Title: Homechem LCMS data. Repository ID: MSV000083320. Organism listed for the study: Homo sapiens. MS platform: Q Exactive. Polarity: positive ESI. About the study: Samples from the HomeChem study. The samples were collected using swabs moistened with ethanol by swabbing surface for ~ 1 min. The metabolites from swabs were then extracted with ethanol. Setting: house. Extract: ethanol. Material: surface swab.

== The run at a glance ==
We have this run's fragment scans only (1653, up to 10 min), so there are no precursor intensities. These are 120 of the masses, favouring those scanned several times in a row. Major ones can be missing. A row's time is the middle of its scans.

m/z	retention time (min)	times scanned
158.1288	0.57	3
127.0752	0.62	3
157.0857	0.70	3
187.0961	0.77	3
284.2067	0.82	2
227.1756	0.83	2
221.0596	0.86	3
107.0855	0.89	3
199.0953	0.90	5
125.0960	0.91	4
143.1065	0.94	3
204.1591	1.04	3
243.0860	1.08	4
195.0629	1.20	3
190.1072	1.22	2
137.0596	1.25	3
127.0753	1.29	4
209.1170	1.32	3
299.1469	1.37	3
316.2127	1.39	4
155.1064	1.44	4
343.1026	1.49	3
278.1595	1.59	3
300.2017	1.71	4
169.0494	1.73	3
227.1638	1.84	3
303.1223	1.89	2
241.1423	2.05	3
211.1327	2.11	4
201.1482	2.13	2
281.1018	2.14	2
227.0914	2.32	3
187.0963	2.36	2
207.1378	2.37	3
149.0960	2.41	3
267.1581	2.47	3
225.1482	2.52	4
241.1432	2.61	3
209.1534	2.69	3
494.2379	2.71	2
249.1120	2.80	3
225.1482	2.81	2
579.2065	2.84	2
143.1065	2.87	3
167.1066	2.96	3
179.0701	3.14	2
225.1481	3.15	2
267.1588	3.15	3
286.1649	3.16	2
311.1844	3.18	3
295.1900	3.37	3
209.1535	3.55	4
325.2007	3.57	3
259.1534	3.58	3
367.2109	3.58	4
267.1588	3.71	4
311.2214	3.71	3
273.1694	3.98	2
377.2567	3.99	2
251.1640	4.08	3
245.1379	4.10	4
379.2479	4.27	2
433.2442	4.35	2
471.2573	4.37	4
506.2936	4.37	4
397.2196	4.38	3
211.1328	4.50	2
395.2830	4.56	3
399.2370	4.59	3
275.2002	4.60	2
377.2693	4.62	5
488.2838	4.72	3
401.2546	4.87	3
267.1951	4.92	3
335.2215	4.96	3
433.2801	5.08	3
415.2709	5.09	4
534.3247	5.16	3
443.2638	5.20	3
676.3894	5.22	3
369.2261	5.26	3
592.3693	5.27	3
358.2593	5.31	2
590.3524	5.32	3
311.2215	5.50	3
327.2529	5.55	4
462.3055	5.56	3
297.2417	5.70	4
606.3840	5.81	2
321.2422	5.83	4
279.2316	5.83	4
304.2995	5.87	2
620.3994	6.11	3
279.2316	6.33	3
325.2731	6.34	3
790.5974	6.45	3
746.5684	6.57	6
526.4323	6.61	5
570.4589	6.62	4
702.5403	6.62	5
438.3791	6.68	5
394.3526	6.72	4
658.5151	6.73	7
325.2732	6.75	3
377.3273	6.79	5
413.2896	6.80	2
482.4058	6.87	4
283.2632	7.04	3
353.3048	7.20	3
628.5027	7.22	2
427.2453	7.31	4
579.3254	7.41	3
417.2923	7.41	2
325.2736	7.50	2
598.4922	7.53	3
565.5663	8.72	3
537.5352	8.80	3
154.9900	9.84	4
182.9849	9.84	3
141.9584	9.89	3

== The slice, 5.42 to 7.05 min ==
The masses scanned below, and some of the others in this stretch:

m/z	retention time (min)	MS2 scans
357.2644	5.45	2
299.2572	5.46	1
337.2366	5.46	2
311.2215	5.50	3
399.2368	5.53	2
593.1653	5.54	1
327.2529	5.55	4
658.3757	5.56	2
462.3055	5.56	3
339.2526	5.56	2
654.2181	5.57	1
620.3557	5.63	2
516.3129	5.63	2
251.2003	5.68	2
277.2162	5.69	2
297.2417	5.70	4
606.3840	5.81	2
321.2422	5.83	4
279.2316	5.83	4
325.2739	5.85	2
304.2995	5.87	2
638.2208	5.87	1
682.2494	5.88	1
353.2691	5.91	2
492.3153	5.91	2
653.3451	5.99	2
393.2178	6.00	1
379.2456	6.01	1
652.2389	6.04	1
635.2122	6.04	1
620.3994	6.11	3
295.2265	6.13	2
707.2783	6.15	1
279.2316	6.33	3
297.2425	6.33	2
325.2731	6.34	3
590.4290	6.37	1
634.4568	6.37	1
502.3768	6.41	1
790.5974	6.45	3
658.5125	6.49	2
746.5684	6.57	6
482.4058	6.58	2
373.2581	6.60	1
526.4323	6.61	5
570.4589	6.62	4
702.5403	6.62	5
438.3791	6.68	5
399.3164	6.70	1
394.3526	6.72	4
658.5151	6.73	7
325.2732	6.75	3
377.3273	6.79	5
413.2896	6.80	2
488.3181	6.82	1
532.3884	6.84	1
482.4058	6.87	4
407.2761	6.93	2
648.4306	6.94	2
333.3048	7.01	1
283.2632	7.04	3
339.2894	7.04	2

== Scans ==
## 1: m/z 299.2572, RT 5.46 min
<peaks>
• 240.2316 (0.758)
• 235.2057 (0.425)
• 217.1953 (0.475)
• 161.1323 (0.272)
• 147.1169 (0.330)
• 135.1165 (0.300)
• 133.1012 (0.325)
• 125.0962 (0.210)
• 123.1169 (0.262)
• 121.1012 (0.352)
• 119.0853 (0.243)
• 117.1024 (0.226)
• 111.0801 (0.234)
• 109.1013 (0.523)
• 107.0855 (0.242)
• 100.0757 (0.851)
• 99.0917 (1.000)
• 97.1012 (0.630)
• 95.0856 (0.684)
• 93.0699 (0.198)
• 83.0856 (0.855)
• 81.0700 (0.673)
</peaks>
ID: Ion C18H35O3+, likely [M+H]+ of C18H34O3; structure open.
Annotated peaks:
- m/z 81.0700 C6H9+
- m/z 83.0856 C6H11+
- m/z 93.0699 C7H9+
- m/z 95.0856 C7H11+
- m/z 97.1012 C7H13+
- m/z 107.0855 C8H11+
- m/z 109.1013 C8H13+
- m/z 111.0801 C7H11O+
- m/z 119.0853 C9H11+
- m/z 123.1169 C9H15+
- m/z 133.1012 C10H13+
- m/z 135.1165 C10H15+
- m/z 147.1169 C11H15+
- m/z 161.1323 C12H17+
- m/z 217.1953 C16H25+
- m/z 235.2057 C16H27O+

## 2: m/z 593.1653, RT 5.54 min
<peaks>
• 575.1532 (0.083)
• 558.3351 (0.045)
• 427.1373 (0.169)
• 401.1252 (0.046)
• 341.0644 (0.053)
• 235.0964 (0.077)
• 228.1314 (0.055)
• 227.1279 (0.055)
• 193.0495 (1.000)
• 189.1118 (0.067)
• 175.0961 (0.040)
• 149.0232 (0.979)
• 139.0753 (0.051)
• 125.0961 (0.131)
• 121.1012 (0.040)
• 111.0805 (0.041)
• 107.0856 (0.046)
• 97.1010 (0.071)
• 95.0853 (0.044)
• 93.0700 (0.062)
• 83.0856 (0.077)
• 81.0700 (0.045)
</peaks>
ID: Ion C31H29O12+, likely [M+H]+ of C31H28O12; structure open.
Annotated peaks:
- m/z 81.0700 C6H9+
- m/z 83.0856 C6H11+
- m/z 93.0700 C7H9+
- m/z 95.0853 C7H11+
- m/z 97.1010 C7H13+
- m/z 107.0856 C8H11+
- m/z 111.0805 C7H11O+
- m/z 139.0753 C8H11O2+
- m/z 149.0232 C8H5O3+
- m/z 189.1118 C9H17O4+
- m/z 193.0495 C10H9O4+
- m/z 227.1279 C12H19O4+
- m/z 235.0964 C13H15O4+
- m/z 341.0644 C18H13O7+
- m/z 427.1373 C23H23O8+
- m/z 575.1532 C31H27O11+

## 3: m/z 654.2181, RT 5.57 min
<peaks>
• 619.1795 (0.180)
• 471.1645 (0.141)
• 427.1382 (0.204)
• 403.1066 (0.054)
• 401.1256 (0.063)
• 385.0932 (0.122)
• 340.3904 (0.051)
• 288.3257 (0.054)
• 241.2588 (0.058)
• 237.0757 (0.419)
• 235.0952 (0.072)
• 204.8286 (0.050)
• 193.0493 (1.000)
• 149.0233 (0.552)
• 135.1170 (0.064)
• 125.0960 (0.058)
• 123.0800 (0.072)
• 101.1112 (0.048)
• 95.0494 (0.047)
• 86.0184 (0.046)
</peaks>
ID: Mass differences fit H2O + NH3 to 619.1795. By mass alone: 135.1170 C10H15+. Ranked ion formulas (unconfirmed): C33H36NO13+ 0.49.

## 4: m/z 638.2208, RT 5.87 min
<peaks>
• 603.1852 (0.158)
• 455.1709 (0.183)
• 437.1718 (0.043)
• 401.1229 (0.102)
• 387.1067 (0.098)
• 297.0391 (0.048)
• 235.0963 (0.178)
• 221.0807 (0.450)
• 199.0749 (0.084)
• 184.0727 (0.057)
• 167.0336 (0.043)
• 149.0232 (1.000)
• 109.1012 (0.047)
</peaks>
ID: Mass differences fit H2O + NH3 to 603.1852. Ranked ion formulas (unconfirmed): C26H41NO15P+ 0.35; C31H37NNaO12+ 0.10.

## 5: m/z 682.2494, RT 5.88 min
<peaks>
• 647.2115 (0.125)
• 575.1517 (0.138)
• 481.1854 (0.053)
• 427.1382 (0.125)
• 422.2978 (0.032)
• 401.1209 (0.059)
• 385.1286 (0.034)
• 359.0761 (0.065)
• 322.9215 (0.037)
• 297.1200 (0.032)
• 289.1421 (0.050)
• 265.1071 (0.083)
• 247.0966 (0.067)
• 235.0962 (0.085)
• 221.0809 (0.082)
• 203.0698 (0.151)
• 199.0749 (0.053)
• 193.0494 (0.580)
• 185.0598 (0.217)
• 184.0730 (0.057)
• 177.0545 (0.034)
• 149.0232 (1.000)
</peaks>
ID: Mass differences fit H2O + NH3 to 647.2115. Ranked ion formulas (unconfirmed): C35H40NO13+ 0.46.

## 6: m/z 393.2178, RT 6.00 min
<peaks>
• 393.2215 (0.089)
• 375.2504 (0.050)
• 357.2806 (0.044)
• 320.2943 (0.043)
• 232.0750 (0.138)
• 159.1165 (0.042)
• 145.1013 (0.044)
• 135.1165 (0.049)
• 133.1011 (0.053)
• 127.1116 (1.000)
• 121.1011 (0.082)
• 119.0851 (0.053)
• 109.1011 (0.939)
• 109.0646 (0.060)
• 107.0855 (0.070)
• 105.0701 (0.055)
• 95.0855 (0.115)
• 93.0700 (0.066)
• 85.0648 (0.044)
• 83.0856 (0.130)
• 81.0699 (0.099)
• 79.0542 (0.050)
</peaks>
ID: Ion C24H29N2O3+, likely [M+NH4]+ of C24H25NO3; structure open.
Annotated peaks:
- m/z 79.0542 C6H7+
- m/z 81.0699 C6H9+
- m/z 83.0856 C6H11+
- m/z 85.0648 C5H9O+
- m/z 93.0700 C7H9+
- m/z 95.0855 C7H11+
- m/z 105.0701 C8H9+
- m/z 107.0855 C8H11+
- m/z 109.0646 C7H9O+
- m/z 109.1011 C8H13+
- m/z 119.0851 C9H11+
- m/z 127.1116 C8H15O+
- m/z 133.1011 C10H13+
- m/z 135.1165 C10H15+
- m/z 145.1013 C11H13+
- m/z 159.1165 C12H15+
- m/z 232.0750 C16H10NO+
- m/z 393.2215 C24H29N2O3+ precursor

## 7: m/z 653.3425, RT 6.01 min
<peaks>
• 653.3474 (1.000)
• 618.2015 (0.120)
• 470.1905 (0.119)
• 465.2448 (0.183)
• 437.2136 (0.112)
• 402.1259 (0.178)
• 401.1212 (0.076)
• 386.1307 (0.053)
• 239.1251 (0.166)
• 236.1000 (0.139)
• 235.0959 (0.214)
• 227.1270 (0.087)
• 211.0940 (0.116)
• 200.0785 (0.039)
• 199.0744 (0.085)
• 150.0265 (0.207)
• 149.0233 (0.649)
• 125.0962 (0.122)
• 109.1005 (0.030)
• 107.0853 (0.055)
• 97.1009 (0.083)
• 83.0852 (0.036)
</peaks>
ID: By mass alone: 107.0853 C8H11+, 97.1009 C7H13+, 83.0852 C6H11+.

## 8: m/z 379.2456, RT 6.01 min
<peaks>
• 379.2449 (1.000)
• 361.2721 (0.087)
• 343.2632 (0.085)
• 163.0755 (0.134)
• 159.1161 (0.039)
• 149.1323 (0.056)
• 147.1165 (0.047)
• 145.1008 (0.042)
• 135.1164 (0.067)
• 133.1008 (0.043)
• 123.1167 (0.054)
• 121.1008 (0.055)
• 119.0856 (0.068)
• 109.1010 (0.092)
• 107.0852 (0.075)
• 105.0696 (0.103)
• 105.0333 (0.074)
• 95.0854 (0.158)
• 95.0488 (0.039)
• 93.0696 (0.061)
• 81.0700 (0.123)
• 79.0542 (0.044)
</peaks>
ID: Ion formula probably C20H36NaO5+. Another ion of the same compound would help confirm this.
Annotated peaks:
- m/z 79.0542 C6H7+
- m/z 81.0700 C6H9+
- m/z 93.0696 C7H9+
- m/z 95.0488 C6H7O+
- m/z 95.0854 C7H11+
- m/z 105.0333 C7H5O+
- m/z 105.0696 C8H9+
- m/z 107.0852 C8H11+
- m/z 109.1010 C8H13+
- m/z 119.0856 C9H11+
- m/z 123.1167 C9H15+
- m/z 133.1008 C10H13+
- m/z 135.1164 C10H15+
- m/z 145.1008 C11H13+
- m/z 147.1165 C11H15+
- m/z 149.1323 C11H17+
- m/z 159.1161 C12H15+
- m/z 163.0755 C10H11O2+
- m/z 379.2449 C20H36NaO5+ precursor

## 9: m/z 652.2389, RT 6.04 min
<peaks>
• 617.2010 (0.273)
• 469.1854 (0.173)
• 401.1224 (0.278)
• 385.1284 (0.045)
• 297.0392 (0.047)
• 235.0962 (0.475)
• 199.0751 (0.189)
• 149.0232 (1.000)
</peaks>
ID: Ion C34H38NO12+, likely [M+NH4]+ of C34H34O12; structure open.
Annotated peaks:
- m/z 149.0232 C8H5O3+
- m/z 199.0751 C13H11O2+
- m/z 235.0962 C13H15O4+
- m/z 297.0392 C16H9O6+
- m/z 385.1284 C21H21O7+
- m/z 401.1224 C21H21O8+
- m/z 469.1854 C26H29O8+
- m/z 617.2010 C34H33O11+

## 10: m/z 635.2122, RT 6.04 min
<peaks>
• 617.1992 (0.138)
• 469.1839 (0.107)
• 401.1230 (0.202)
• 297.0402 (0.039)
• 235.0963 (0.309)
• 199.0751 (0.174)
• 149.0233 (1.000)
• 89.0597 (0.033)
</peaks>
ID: Comes out with scan 9, and together they fit one molecule, C34H34O12, as [M+NH4]+ there and [M+H]+ here. That would make the ion C34H35O12+.
Annotated peaks:
- m/z 149.0233 C8H5O3+
- m/z 199.0751 C13H11O2+
- m/z 235.0963 C13H15O4+
- m/z 401.1230 C21H21O8+
- m/z 469.1839 C26H29O8+
- m/z 617.1992 C34H33O11+

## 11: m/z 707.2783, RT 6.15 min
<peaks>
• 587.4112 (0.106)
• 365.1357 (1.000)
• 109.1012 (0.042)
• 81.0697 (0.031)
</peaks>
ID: Ion formula probably C40H44NaO10+. This scan alone may not settle the call.
Annotated peaks:
- m/z 109.1012 C8H13+
- m/z 365.1357 C20H22NaO5+

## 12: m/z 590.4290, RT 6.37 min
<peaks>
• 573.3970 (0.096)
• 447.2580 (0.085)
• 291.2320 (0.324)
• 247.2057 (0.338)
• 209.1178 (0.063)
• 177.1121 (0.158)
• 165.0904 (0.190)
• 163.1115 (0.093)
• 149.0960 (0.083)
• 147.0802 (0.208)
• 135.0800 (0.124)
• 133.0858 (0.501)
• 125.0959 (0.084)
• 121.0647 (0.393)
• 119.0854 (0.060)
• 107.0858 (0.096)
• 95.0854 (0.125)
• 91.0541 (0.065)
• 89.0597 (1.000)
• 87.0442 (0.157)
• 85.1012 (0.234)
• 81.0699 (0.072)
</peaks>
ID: Tentatively CCCCCCCCCc1ccc(OCCOCCOCCOCCOCCOCCOCCOCCO)cc1 or a related isomer (C31H56O9, [M+NH4]+). Likely class: Phenol ethers.
Structure candidates for C31H56O9 [M+NH4]+, most likely first:
- CCCCCCCCCc1ccc(OCCOCCOCCOCCOCCOCCOCCOCCO)cc1, p=30%
- CCCCCCC(C)(C)c1ccc(OCCOCCOCCOCCOCCOCCOCCOCCO)cc1, p=20%
- other, p=50%
Annotated peaks:
- m/z 81.0699 C6H9+
- m/z 85.1012 C6H13+
- m/z 87.0442 C4H7O2+
- m/z 91.0541 C7H7+
- m/z 95.0854 C7H11+
- m/z 107.0858 C8H11+
- m/z 119.0854 C9H11+
- m/z 121.0647 C8H9O+
- m/z 147.0802 C10H11O+
- m/z 149.0960 C10H13O+
- m/z 163.1115 C11H15O+
- m/z 165.0904 C10H13O2+
- m/z 209.1178 C12H17O3+
- m/z 247.2057 C17H27O+
- m/z 291.2320 C19H31O2+
- m/z 447.2580 C22H39O9+
- m/z 573.3970 C31H57O9+

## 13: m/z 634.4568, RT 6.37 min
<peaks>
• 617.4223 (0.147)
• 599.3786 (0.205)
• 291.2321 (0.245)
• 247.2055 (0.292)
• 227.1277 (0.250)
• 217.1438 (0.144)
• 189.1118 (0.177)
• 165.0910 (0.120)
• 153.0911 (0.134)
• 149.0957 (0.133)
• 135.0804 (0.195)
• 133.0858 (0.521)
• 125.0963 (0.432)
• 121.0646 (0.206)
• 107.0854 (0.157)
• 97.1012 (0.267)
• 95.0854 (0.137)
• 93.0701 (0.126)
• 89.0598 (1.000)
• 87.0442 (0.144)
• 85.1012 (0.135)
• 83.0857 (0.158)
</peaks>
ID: By mass alone: 133.0858 C6H13O3+, 121.0646 C8H9O+, 107.0854 C8H11+, 97.1012 C7H13+, 95.0854 C7H11+, 93.0701 C7H9+, 89.0598 C4H9O2+, 87.0442 C4H7O2+, 85.1012 C6H13+, 83.0857 C6H11+.

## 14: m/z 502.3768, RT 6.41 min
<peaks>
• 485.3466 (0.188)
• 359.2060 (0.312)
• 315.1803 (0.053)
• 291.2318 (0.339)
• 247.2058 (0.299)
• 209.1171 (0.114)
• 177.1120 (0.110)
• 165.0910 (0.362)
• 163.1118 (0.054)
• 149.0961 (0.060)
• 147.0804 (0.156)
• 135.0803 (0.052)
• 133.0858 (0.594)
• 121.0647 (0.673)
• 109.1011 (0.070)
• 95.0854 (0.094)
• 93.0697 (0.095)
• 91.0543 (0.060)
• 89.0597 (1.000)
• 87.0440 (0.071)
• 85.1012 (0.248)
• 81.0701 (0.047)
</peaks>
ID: Ion C27H52NO7+, likely [M+NH4]+ of C27H48O7; structure open. Likely class: Benzene and substituted derivatives.
Structure candidates for C27H48O7 [M+NH4]+, most likely first:
- CCCCCCC(C)(C)c1ccc(OCCOCCOCCOCCOCCOCCO)cc1, p=21%
- CCCCCCCCCc1ccc(OCCOCCOCCOCCOCCOCCO)cc1, p=14%
- other, p=65%
Annotated peaks:
- m/z 81.0701 C6H9+
- m/z 85.1012 C6H13+
- m/z 87.0440 C4H7O2+
- m/z 91.0543 C7H7+
- m/z 93.0697 C7H9+
- m/z 95.0854 C7H11+
- m/z 109.1011 C8H13+
- m/z 121.0647 C8H9O+
- m/z 147.0804 C10H11O+
- m/z 149.0961 C10H13O+
- m/z 163.1118 C11H15O+
- m/z 165.0910 C10H13O2+
- m/z 209.1171 C12H17O3+
- m/z 247.2058 C17H27O+
- m/z 315.1803 C16H27O6+
- m/z 359.2060 C18H31O7+
- m/z 485.3466 C27H49O7+

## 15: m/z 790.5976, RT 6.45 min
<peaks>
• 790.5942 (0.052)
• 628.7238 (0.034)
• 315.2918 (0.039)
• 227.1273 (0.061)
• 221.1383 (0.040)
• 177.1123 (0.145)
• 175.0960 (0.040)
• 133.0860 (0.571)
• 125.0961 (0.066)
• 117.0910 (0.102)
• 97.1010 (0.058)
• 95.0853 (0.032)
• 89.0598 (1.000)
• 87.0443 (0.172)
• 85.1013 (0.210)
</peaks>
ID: By mass alone: 133.0860 C6H13O3+, 117.0910 C6H13O2+, 97.1010 C7H13+, 89.0598 C4H9O2+, 87.0443 C4H7O2+, 85.1013 C6H13+.

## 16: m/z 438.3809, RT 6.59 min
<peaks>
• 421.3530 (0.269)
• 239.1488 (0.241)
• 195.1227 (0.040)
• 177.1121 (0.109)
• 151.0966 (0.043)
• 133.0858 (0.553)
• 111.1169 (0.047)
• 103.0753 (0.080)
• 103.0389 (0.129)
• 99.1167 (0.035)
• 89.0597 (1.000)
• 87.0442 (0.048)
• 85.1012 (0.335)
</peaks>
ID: Ion formula probably C23H52NO6+. This scan alone may not settle the call.
Structure candidates for C23H48O6 [M+NH4]+, most likely first:
- 2-[2-[2-[2-(2-tridecoxyethoxy)ethoxy]ethoxy]ethoxy]ethanol, CCCCCCCCCCCCCOCCOCCOCCOCCOCCO, p=21%
- other, p=79%
Annotated peaks:
- m/z 85.1012 C6H13+
- m/z 87.0442 C4H7O2+
- m/z 103.0389 C4H7O3+
- m/z 103.0753 C5H11O2+
- m/z 111.1169 C8H15+
- m/z 151.0966 C6H15O4+
- m/z 195.1227 C8H19O5+
- m/z 239.1488 C10H23O6+
- m/z 421.3530 C23H49O6+

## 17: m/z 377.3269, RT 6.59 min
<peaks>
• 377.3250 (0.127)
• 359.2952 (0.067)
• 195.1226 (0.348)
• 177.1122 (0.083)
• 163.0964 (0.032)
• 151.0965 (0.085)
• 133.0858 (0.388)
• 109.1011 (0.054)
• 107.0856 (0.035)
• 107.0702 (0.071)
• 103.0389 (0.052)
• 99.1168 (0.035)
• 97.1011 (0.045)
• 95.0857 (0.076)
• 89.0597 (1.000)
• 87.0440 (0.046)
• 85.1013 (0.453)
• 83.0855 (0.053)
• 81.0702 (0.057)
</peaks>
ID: Tentatively 2-[2-[2-(2-tridecoxyethoxy)ethoxy]ethoxy]ethanol, CCCCCCCCCCCCCOCCOCCOCCOCCO or a related isomer (C21H44O5, [M+H]+).
Annotated peaks:
- m/z 81.0702 C6H9+
- m/z 83.0855 C6H11+
- m/z 85.1013 C6H13+
- m/z 87.0440 C4H7O2+
- m/z 95.0857 C7H11+
- m/z 97.1011 C7H13+
- m/z 103.0389 C4H7O3+
- m/z 107.0702 C4H11O3+
- m/z 109.1011 C8H13+
- m/z 151.0965 C6H15O4+
- m/z 195.1226 C8H19O5+
- m/z 377.3250 C21H45O5+ precursor

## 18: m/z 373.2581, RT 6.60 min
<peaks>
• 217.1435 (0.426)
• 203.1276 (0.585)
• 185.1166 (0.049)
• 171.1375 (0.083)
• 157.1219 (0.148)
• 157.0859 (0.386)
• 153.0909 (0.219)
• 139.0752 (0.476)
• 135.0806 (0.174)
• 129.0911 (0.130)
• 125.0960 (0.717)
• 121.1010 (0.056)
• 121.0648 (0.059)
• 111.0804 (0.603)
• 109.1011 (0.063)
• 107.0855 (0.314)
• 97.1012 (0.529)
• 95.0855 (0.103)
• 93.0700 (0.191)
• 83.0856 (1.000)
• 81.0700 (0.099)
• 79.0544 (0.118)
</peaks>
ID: Ion C20H37O6+, likely [M+H]+ of C20H36O6; structure open. Likely class: Fatty Acyls.
Annotated peaks:
- m/z 79.0544 C6H7+
- m/z 81.0700 C6H9+
- m/z 83.0856 C6H11+
- m/z 93.0700 C7H9+
- m/z 95.0855 C7H11+
- m/z 97.1012 C7H13+
- m/z 107.0855 C8H11+
- m/z 109.1011 C8H13+
- m/z 111.0804 C7H11O+
- m/z 121.0648 C8H9O+
- m/z 129.0911 C7H13O2+
- m/z 139.0752 C8H11O2+
- m/z 153.0909 C9H13O2+
- m/z 157.0859 C8H13O3+
- m/z 157.1219 C9H17O2+
- m/z 171.1375 C10H19O2+
- m/z 185.1166 C10H17O3+
- m/z 203.1276 C10H19O4+
- m/z 217.1435 C11H21O4+

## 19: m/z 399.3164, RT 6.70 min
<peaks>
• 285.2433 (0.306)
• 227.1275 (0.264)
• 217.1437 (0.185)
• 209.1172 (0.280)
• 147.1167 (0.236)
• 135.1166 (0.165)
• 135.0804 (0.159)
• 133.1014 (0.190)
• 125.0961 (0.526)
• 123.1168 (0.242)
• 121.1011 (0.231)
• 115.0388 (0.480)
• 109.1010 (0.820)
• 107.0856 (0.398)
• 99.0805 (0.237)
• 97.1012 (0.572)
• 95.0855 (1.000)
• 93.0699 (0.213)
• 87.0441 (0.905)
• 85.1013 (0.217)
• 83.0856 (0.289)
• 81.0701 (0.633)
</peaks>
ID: By mass alone: 147.1167 C11H15+, 135.1166 C10H15+, 133.1014 C10H13+, 123.1168 C9H15+, 115.0388 C5H7O3+, 109.1010 C8H13+, 107.0856 C8H11+, 99.0805 C6H11O+, 97.1012 C7H13+, 95.0855 C7H11+, 93.0699 C7H9+, 87.0441 C4H7O2+, 85.1013 C6H13+, 83.0856 C6H11+, 81.0701 C6H9+.

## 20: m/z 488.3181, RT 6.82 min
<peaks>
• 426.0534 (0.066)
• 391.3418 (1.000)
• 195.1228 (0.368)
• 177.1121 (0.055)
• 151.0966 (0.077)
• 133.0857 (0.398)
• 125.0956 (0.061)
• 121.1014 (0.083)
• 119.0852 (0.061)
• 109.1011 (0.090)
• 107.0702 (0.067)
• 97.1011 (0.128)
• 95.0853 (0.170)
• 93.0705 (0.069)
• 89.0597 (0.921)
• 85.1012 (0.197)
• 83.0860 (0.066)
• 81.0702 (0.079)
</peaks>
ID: By mass alone: 133.0857 C6H13O3+, 119.0852 C9H11+, 109.1011 C8H13+, 107.0702 C4H11O3+, 97.1011 C7H13+, 95.0853 C7H11+, 93.0705 C7H9+, 89.0597 C4H9O2+, 85.1012 C6H13+, 83.0860 C6H11+, 81.0702 C6H9+. Ranked ion formulas (unconfirmed): C23H47NNaO8+ 0.09.

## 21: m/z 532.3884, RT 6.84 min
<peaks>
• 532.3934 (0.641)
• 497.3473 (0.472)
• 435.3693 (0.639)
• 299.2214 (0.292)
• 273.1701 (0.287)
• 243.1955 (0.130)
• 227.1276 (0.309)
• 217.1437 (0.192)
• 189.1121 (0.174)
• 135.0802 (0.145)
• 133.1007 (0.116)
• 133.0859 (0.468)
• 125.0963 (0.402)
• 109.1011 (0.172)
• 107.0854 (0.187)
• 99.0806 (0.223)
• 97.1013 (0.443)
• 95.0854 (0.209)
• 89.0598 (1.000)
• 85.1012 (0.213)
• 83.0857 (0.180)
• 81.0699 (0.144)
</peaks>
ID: By mass alone: 133.1007 C10H13+, 133.0859 C6H13O3+, 109.1011 C8H13+, 107.0854 C8H11+, 99.0806 C6H11O+, 97.1013 C7H13+, 95.0854 C7H11+, 89.0598 C4H9O2+, 85.1012 C6H13+, 83.0857 C6H11+, 81.0699 C6H9+.

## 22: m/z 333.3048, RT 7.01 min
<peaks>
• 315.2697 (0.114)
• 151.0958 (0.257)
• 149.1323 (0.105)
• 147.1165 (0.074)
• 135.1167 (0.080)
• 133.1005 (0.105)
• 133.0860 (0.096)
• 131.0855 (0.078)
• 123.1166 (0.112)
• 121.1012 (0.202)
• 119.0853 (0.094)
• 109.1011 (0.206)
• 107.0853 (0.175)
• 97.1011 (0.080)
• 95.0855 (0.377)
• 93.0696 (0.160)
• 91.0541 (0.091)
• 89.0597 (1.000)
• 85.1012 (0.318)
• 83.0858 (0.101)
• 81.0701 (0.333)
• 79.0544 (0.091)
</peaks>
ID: By mass alone: 133.1005 C10H13+, 133.0860 C6H13O3+, 131.0855 C10H11+, 123.1166 C9H15+, 119.0853 C9H11+, 109.1011 C8H13+, 107.0853 C8H11+, 97.1011 C7H13+, 95.0855 C7H11+, 93.0696 C7H9+, 91.0541 C7H7+, 89.0597 C4H9O2+, 85.1012 C6H13+, 83.0858 C6H11+, 81.0701 C6H9+, 79.0544 C6H7+.

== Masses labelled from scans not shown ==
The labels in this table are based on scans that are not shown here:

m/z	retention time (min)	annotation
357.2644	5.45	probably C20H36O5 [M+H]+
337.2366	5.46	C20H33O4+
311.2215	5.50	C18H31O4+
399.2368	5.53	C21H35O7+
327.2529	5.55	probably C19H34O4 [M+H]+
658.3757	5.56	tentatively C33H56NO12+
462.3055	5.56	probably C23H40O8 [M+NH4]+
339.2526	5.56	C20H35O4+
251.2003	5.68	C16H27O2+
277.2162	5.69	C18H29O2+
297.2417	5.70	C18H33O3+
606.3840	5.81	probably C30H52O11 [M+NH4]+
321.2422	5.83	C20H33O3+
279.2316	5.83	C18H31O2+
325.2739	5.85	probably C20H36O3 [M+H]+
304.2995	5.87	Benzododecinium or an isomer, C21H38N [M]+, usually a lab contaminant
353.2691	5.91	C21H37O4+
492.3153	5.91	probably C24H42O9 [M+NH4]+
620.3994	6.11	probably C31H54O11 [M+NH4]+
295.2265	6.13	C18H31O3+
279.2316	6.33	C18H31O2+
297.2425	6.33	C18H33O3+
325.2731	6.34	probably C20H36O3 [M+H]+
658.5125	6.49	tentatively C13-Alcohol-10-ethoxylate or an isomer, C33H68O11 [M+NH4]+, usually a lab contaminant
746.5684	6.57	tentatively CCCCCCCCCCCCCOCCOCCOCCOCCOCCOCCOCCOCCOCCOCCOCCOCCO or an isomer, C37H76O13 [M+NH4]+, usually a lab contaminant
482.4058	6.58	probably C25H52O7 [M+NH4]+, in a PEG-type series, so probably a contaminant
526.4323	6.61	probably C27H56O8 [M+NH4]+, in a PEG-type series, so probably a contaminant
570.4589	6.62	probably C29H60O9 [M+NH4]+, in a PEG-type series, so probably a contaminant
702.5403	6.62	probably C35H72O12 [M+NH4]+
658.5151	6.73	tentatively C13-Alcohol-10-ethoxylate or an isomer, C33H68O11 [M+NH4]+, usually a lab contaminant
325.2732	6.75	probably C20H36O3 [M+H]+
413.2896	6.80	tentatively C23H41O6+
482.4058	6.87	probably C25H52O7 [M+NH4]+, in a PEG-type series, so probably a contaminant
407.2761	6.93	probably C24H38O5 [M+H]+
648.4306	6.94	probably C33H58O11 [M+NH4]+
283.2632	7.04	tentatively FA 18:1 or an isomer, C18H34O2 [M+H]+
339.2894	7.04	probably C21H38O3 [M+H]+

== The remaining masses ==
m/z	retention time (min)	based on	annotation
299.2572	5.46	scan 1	probably C18H34O3 [M+H]+
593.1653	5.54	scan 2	probably C31H28O12 [M+H]+
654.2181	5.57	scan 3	unlabelled
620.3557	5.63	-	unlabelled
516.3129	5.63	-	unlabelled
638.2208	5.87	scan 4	unlabelled
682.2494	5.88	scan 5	unlabelled
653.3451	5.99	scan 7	unlabelled
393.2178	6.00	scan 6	probably C24H25NO3 [M+NH4]+
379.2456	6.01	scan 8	tentatively C20H36NaO5+
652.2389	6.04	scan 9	probably C34H34O12 [M+NH4]+
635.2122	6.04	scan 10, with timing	probably [M+H]+ of the molecule that gives 652.2389 (C34H34O12)
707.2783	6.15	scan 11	tentatively C40H44NaO10+
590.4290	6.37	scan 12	tentatively CCCCCCCCCc1ccc(OCCOCCOCCOCCOCCOCCOCCOCCO)cc1 or an isomer, C31H56O9 [M+NH4]+, usually a lab contaminant
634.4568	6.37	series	probably an ethoxylated polymer, in a series with steps of C2H4O
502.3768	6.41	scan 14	probably C27H48O7 [M+NH4]+, in a PEG-type series, so probably a contaminant
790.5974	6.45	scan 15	unlabelled
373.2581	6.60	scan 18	probably C20H36O6 [M+H]+
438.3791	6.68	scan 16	tentatively C23H52NO6+, in a PEG-type series, so probably a contaminant
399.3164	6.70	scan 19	unlabelled
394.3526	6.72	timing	probably [M+NH4]+ of the molecule that gives 377.3273 (C21H44O5), usually a lab contaminant
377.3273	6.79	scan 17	tentatively 2-[2-[2-(2-tridecoxyethoxy)ethoxy]ethoxy]ethanol or an isomer, C21H44O5 [M+H]+, usually a lab contaminant
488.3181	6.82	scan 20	unlabelled
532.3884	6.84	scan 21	unlabelled
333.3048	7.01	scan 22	unlabelled

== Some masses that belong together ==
- At 6.04 min, 2 masses probably come from one molecule, C34H34O12: 652.2389 [M+NH4]+ and 635.2122 [M+H]+.
- At 6.79 min, 2 masses probably come from one molecule, tentatively 2-[2-[2-(2-tridecoxyethoxy)ethoxy]ethoxy]ethanol or an isomer (C21H44O5), usually a lab contaminant: 377.3273 [M+H]+ and 394.3526 [M+NH4]+.